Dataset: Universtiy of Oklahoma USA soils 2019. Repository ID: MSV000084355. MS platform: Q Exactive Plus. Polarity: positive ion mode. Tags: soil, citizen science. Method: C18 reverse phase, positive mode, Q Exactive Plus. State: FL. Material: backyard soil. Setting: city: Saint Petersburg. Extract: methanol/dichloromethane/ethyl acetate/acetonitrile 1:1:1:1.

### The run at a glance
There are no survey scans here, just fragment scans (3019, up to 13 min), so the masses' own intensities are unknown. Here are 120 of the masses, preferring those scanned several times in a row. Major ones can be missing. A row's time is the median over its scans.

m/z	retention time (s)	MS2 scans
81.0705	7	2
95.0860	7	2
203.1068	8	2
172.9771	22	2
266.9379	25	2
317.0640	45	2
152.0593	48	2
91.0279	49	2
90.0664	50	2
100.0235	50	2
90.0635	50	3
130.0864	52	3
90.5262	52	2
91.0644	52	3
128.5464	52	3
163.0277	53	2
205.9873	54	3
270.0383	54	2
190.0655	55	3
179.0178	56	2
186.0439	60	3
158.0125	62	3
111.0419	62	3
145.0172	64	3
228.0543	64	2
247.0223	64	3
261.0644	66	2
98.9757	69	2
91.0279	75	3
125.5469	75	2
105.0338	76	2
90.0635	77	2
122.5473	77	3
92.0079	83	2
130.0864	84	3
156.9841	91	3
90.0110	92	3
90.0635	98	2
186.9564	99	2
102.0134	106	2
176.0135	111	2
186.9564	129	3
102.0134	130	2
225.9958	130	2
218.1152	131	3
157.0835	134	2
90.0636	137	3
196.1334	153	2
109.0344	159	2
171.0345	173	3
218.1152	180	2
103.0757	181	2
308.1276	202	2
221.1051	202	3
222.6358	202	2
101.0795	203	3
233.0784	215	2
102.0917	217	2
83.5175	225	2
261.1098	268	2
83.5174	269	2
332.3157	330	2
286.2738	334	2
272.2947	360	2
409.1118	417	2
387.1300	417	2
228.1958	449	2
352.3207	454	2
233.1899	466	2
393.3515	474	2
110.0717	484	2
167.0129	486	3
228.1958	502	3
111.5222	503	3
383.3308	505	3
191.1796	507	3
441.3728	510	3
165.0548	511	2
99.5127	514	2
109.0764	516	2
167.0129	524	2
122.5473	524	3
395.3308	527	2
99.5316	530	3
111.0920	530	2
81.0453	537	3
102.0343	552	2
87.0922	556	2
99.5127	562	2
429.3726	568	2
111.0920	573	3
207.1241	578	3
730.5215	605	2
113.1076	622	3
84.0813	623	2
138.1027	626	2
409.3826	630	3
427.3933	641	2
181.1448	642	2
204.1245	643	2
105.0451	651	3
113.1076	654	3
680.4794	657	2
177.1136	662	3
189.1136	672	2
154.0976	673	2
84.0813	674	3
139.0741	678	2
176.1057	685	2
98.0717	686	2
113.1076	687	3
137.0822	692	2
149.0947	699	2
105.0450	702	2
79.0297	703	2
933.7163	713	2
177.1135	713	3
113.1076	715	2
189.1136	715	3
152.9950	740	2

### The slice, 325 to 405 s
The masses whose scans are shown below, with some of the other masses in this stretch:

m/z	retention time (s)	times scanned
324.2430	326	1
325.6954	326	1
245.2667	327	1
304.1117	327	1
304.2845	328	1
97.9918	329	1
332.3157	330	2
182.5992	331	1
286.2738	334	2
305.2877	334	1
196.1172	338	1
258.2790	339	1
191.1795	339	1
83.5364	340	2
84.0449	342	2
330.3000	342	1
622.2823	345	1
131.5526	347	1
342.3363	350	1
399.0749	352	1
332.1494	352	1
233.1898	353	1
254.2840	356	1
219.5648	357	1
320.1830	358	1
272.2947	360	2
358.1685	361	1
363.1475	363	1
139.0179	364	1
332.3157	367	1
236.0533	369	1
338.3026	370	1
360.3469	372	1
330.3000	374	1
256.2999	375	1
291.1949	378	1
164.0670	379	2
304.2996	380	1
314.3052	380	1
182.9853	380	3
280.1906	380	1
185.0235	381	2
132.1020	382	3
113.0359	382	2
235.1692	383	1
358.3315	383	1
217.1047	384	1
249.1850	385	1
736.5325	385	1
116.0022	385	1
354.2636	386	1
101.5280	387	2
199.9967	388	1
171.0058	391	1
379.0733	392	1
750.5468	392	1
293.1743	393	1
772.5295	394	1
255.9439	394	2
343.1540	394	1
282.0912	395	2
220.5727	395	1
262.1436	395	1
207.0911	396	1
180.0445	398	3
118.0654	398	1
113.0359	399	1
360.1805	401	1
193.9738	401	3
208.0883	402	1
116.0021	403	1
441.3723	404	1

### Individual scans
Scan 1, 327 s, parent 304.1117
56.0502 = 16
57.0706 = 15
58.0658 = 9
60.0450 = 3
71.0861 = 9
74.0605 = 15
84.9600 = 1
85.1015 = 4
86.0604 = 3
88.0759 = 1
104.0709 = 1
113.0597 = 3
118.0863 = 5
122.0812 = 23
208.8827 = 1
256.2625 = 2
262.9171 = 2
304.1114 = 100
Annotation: Low-mass fragments fit 122.0812 C4H12NO3+, 118.0863 C5H12NO2+, 113.0597 C6H9O2+, 86.0604 C4H8NO+, 85.1015 C6H13+, 74.0605 C3H8NO+, 71.0861 C5H11+, 60.0450 C2H6NO+, 58.0658 C3H8N+, 57.0706 C4H9+, 56.0502 C3H6N+.

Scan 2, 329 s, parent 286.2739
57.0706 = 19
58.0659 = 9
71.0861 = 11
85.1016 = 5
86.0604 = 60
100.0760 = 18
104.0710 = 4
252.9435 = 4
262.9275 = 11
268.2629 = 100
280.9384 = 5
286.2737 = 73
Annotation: Ion C17H36NO2+, likely [M+H]+ of C17H35NO2; structure open.
Peak assignments: 57.0706 C4H9+; 58.0659 C3H8N+; 71.0861 C5H11+; 85.1016 C6H13+; 86.0604 C4H8NO+; 100.0760 C5H10NO+ (C12H26O lost); 104.0710 C4H10NO2+ (C13H26 lost); 268.2629 C17H34NO+ (H2O lost); 286.2737 precursor

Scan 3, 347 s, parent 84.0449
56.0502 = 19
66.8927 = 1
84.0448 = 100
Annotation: Ion formula C4H6NO+; adduct and structure open.
Peak assignments: 56.0502 C3H6N+ (CO lost); 84.0448 precursor

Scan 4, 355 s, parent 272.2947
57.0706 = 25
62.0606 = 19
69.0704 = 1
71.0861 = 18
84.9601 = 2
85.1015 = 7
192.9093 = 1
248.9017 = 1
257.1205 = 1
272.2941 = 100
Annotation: Ion formula C17H38NO+; adduct and structure open.
Peak assignments: 57.0706 C4H9+; 62.0606 C2H8NO+; 71.0861 C5H11+; 85.1015 C6H13+ (C11H25NO lost); 272.2941 precursor

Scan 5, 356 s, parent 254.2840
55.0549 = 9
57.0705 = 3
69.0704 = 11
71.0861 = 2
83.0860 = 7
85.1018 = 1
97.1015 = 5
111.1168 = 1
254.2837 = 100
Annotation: Putatively 2-methyl-6-undecylpiperidine (C17H35N, [M+H]+): CCCCCCCCCCCC1CCCC(C)N1 Branching and double-bond position are not determined by this spectrum.
Peak assignments: 55.0549 C4H7+ (C13H29N lost); 57.0705 C4H9+ (C13H27N lost); 69.0704 C5H9+ (C12H27N lost); 71.0861 C5H11+ (C12H25N lost); 83.0860 C6H11+ (C11H25N lost); 85.1018 C6H13+ (C11H23N lost); 97.1015 C7H13+ (C10H23N lost); 111.1168 C8H15+ (C9H21N lost); 254.2837 precursor

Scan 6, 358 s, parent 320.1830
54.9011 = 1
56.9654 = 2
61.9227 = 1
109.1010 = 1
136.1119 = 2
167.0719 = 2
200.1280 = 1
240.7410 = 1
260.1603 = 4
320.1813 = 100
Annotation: Low-mass fragments fit 136.1119 C9H14N+, 109.1010 C8H13+.

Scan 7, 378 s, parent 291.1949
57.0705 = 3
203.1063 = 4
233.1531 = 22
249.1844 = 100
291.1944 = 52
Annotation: Ion formula C18H27O3+; adduct and structure open.
Peak assignments: 203.1063 C13H15O2+ (C5H12O lost); 233.1531 C15H21O2+ (C3H6O lost); 249.1844 C16H25O2+ (C2H2O lost); 291.1944 precursor

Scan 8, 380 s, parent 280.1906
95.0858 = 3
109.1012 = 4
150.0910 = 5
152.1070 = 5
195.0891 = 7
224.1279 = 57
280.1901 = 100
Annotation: Ion C16H26NO3+, likely [M+H]+ of C16H25NO3; structure open.
Peak assignments: 95.0858 C7H11+ (C9H15NO3 lost); 109.1012 C8H13+ (C8H13NO3 lost); 150.0910 C9H12NO+ (C7H14O2 lost); 152.1070 C9H14NO+ (C7H12O2 lost); 195.0891 C10H13NO3+•; 224.1279 C12H18NO3+ (C4H8 lost); 280.1901 precursor

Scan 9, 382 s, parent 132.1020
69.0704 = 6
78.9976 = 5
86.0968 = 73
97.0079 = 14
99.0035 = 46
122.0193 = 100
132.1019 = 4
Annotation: Ion formula C6H14NO2+; adduct and structure open. Some main peaks are unassigned, so the spectrum may be mixed.

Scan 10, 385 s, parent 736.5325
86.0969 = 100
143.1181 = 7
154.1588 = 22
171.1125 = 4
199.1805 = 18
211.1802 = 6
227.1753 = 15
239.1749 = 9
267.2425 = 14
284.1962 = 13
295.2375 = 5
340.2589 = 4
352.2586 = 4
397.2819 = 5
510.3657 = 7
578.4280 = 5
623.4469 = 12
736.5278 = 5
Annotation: Ion C38H70N7O7+, likely [M+H]+ of C38H69N7O7; structure open. Likely class: Carboxylic acids and derivatives.
Peak assignments: 86.0969 C5H12N+; 143.1181 C7H15N2O+; 154.1588 C10H20N+; 199.1805 C11H23N2O+; 211.1802 C12H23N2O+; 227.1753 C12H23N2O2+; 239.1749 C13H23N2O2+; 397.2819 C20H37N4O4+; 510.3657 C26H48N5O5+; 578.4280 C31H56N5O5+ (C7H14N2O2 lost); 736.5278 precursor

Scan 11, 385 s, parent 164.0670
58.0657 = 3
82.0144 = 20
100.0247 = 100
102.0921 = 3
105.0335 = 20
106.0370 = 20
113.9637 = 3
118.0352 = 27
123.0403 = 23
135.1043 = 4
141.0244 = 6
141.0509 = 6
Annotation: Likely magnesium adduct ion: MgC6H10N3O+.

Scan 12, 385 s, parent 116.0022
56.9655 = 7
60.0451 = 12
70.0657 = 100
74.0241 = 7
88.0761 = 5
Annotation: No confident match or formula.

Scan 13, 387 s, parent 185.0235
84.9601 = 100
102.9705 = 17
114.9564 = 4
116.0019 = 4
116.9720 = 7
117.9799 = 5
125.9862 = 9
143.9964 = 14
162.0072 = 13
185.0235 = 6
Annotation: Likely calcium adduct ion: CaC5H9N2O3+.

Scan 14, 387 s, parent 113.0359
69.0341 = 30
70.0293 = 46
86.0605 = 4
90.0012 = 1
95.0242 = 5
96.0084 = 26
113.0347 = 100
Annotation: Tentatively Uracil, O=c1cc[nH]c(=O)[nH]1 (C4H4N2O2, [M+H]+).
Peak assignments: 70.0293 C3H4NO+ (HNCO lost); 95.0242 C4H3N2O+ (H2O lost); 96.0084 C4H2NO2+ (NH3 lost); 113.0347 precursor
Candidates for C4H4N2O2 [M+H]+, with the chance of each: Uracil, O=c1cc[nH]c(=O)[nH]1 0.52; not listed 0.48

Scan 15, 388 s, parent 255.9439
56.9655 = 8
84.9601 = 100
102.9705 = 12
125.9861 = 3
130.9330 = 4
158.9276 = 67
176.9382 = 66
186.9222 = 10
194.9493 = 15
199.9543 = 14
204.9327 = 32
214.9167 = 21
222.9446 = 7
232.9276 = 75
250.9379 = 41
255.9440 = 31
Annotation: Likely inorganic or metal-containing ion.

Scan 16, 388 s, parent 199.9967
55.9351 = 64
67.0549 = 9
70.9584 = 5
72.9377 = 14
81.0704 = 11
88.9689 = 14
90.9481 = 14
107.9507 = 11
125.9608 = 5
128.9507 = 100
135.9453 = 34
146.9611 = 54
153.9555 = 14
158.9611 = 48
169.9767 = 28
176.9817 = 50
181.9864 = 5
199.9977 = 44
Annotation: Likely inorganic or metal-containing ion.

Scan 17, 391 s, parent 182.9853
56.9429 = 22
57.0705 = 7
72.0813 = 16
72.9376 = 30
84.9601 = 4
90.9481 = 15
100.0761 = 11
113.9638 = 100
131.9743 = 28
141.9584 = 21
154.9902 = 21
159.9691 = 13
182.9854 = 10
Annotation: Likely inorganic or metal-containing ion.

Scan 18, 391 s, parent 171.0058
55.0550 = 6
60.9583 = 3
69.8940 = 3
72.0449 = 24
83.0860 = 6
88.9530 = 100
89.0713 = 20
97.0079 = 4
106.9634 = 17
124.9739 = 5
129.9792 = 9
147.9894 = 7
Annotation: No confident match or formula.

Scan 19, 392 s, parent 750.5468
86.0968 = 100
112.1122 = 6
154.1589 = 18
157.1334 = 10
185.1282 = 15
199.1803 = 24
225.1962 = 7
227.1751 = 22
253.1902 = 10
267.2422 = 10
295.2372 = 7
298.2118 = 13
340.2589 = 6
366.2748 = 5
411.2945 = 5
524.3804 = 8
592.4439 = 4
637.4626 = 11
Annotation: Ion C39H72N7O7+, likely [M+H]+ of C39H71N7O7; structure open.
Peak assignments: 86.0968 C5H12N+; 112.1122 C7H14N+; 154.1589 C10H20N+; 157.1334 C8H17N2O+; 185.1282 C9H17N2O2+; 199.1803 C11H23N2O+; 225.1962 C13H25N2O+; 227.1751 C12H23N2O2+; 366.2748 C20H36N3O3+; 524.3804 C27H50N5O5+; 592.4439 C32H58N5O5+ (C7H14N2O2 lost)
Candidates for C39H71N7O7 [M+H]+, with the chance of each: CC(C)CC1NC(=O)C(C)NC(=O)C(CC(C)C)NC(=O)C(CC(C)C)NC(=O)C(CC(C)C)NC(=O)C(CC(C)C)NC(=O)C(CC(C)C)NC1=O (in silico) 0.13; not listed 0.87

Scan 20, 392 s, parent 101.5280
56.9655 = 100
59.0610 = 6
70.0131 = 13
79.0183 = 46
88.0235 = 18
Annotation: No annotation.

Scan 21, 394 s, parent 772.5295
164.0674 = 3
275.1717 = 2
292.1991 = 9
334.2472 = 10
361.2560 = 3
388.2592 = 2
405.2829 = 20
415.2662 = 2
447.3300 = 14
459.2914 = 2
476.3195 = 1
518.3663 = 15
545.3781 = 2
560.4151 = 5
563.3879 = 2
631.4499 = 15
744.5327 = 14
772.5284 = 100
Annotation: Comes out with scan 19, and the two masses fit one molecule, C39H71N7O7, as [M+H]+ there and [M+Na]+ here. That would make the ion C39H71N7NaO7+.
Peak assignments: 275.1717 C11H23N4O4+; 334.2472 C17H33N3NaO2+; 361.2560 C15H33N6O4+; 545.3781 C27H50N6NaO4+; 772.5284 precursor

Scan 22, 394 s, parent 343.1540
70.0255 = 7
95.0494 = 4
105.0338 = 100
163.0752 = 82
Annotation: Ion formula C20H23O5+; adduct and structure open.
Peak assignments: 95.0494 C6H7O+; 105.0338 C7H5O+; 163.0752 C10H11O2+ (C10H12O3 lost)

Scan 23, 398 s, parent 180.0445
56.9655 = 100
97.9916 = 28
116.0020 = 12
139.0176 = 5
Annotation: Likely calcium adduct ion: CaC6H10N3O+.

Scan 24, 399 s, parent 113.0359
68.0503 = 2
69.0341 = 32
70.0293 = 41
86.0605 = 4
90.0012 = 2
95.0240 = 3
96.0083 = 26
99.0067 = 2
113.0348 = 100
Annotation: Tentatively Uracil, O=c1cc[nH]c(=O)[nH]1 (C4H4N2O2, [M+H]+).
Peak assignments: 70.0293 C3H4NO+ (HNCO lost); 95.0240 C4H3N2O+ (H2O lost); 96.0083 C4H2NO2+ (NH3 lost); 113.0348 precursor
Candidates for C4H4N2O2 [M+H]+, with the chance of each: Uracil, O=c1cc[nH]c(=O)[nH]1 0.52; not listed 0.48

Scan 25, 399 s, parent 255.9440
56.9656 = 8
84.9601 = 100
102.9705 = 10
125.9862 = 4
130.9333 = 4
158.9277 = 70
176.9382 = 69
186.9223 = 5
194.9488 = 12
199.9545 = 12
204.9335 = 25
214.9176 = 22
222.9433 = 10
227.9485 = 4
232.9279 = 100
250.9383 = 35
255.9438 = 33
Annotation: Likely inorganic or metal-containing ion.

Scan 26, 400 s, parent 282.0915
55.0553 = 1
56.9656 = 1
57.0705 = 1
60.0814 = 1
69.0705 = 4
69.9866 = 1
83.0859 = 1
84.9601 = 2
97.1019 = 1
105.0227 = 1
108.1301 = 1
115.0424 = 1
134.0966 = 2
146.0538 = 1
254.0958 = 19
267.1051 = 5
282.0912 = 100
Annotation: Losses from the precursor: CO to 254.0958. Low-mass fragments fit 134.0966 C9H12N+, 69.0705 C5H9+, 60.0814 C3H10N+. Candidate ion formulas, none certain: C20H12NO+ 0.67. The first would be C20H11NO as [M+H]+.

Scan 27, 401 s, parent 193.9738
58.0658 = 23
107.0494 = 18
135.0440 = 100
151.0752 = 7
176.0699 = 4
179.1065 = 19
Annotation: No confident match or formula.

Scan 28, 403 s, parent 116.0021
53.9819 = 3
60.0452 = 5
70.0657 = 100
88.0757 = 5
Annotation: Unassigned.

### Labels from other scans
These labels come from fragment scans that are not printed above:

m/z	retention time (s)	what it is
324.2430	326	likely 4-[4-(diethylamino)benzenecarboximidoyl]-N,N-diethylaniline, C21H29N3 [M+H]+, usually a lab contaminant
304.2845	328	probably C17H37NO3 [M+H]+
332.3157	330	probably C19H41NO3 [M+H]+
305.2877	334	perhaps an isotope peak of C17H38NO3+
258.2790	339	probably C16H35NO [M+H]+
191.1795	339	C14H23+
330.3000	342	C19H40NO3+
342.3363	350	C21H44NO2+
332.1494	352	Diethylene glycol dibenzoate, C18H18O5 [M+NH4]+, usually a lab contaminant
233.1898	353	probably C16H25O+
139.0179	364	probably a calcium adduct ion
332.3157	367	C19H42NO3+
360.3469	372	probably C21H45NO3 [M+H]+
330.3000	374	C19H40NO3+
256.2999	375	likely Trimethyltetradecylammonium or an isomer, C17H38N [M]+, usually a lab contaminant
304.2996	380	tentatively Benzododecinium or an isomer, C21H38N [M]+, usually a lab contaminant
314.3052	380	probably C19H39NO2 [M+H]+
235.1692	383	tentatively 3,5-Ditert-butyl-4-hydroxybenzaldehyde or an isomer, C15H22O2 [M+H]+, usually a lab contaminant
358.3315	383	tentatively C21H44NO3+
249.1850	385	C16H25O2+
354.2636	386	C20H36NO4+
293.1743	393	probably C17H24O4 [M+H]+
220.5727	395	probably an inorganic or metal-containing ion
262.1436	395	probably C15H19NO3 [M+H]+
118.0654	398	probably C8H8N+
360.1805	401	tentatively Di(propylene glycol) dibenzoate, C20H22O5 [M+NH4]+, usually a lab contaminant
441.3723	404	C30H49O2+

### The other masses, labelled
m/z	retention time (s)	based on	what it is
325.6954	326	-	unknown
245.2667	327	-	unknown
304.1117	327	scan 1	unknown
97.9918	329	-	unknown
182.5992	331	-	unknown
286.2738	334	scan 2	probably C17H35NO2 [M+H]+
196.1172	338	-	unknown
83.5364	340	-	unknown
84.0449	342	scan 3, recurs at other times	C4H6NO+ (perhaps background, or a peak's tail)
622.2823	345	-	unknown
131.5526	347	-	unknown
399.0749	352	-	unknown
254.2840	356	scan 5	putatively 2-methyl-6-undecylpiperidine or an isomer, C17H35N [M+H]+
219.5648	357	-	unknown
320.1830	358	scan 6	unknown
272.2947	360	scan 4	C17H38NO+
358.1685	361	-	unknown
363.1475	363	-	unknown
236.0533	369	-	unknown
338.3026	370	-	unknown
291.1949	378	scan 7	C18H27O3+
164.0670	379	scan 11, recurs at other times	probably a magnesium adduct ion (perhaps background, or a peak's tail)
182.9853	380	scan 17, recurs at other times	probably an inorganic or metal-containing ion (perhaps background, or a peak's tail)
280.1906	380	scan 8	probably C16H25NO3 [M+H]+
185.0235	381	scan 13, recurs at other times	probably a calcium adduct ion (perhaps background, or a peak's tail)
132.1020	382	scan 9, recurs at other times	probably C6H14NO2+ (the spectrum may be mixed) (perhaps background, or a peak's tail)
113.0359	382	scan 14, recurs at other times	tentatively Uracil, C4H4N2O2 [M+H]+ (perhaps background, or a peak's tail)
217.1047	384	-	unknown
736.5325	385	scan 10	probably C38H69N7O7 [M+H]+
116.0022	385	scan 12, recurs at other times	unknown (perhaps background, or a peak's tail)
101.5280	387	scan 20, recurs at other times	unknown (perhaps background, or a peak's tail)
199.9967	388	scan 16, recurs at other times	probably an inorganic or metal-containing ion (perhaps background, or a peak's tail)
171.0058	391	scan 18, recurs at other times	unknown (perhaps background, or a peak's tail)
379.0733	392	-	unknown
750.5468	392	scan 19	probably C39H71N7O7 [M+H]+
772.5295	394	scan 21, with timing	probably [M+Na]+ of the molecule that gives 750.5468 (C39H71N7O7)
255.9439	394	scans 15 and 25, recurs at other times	probably an inorganic or metal-containing ion (perhaps background, or a peak's tail)
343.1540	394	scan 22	C20H23O5+
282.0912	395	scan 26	unknown
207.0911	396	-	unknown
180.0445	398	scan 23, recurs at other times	probably a calcium adduct ion (perhaps background, or a peak's tail)
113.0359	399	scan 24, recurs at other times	tentatively Uracil, C4H4N2O2 [M+H]+ (perhaps background, or a peak's tail)
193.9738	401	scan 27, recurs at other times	unknown (perhaps background, or a peak's tail)
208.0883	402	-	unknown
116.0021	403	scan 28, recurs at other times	unknown (perhaps background, or a peak's tail)

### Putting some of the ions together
- At 392 s, 2 masses probably come from one molecule, C39H71N7O7: 750.5468 [M+H]+ and 772.5295 [M+Na]+.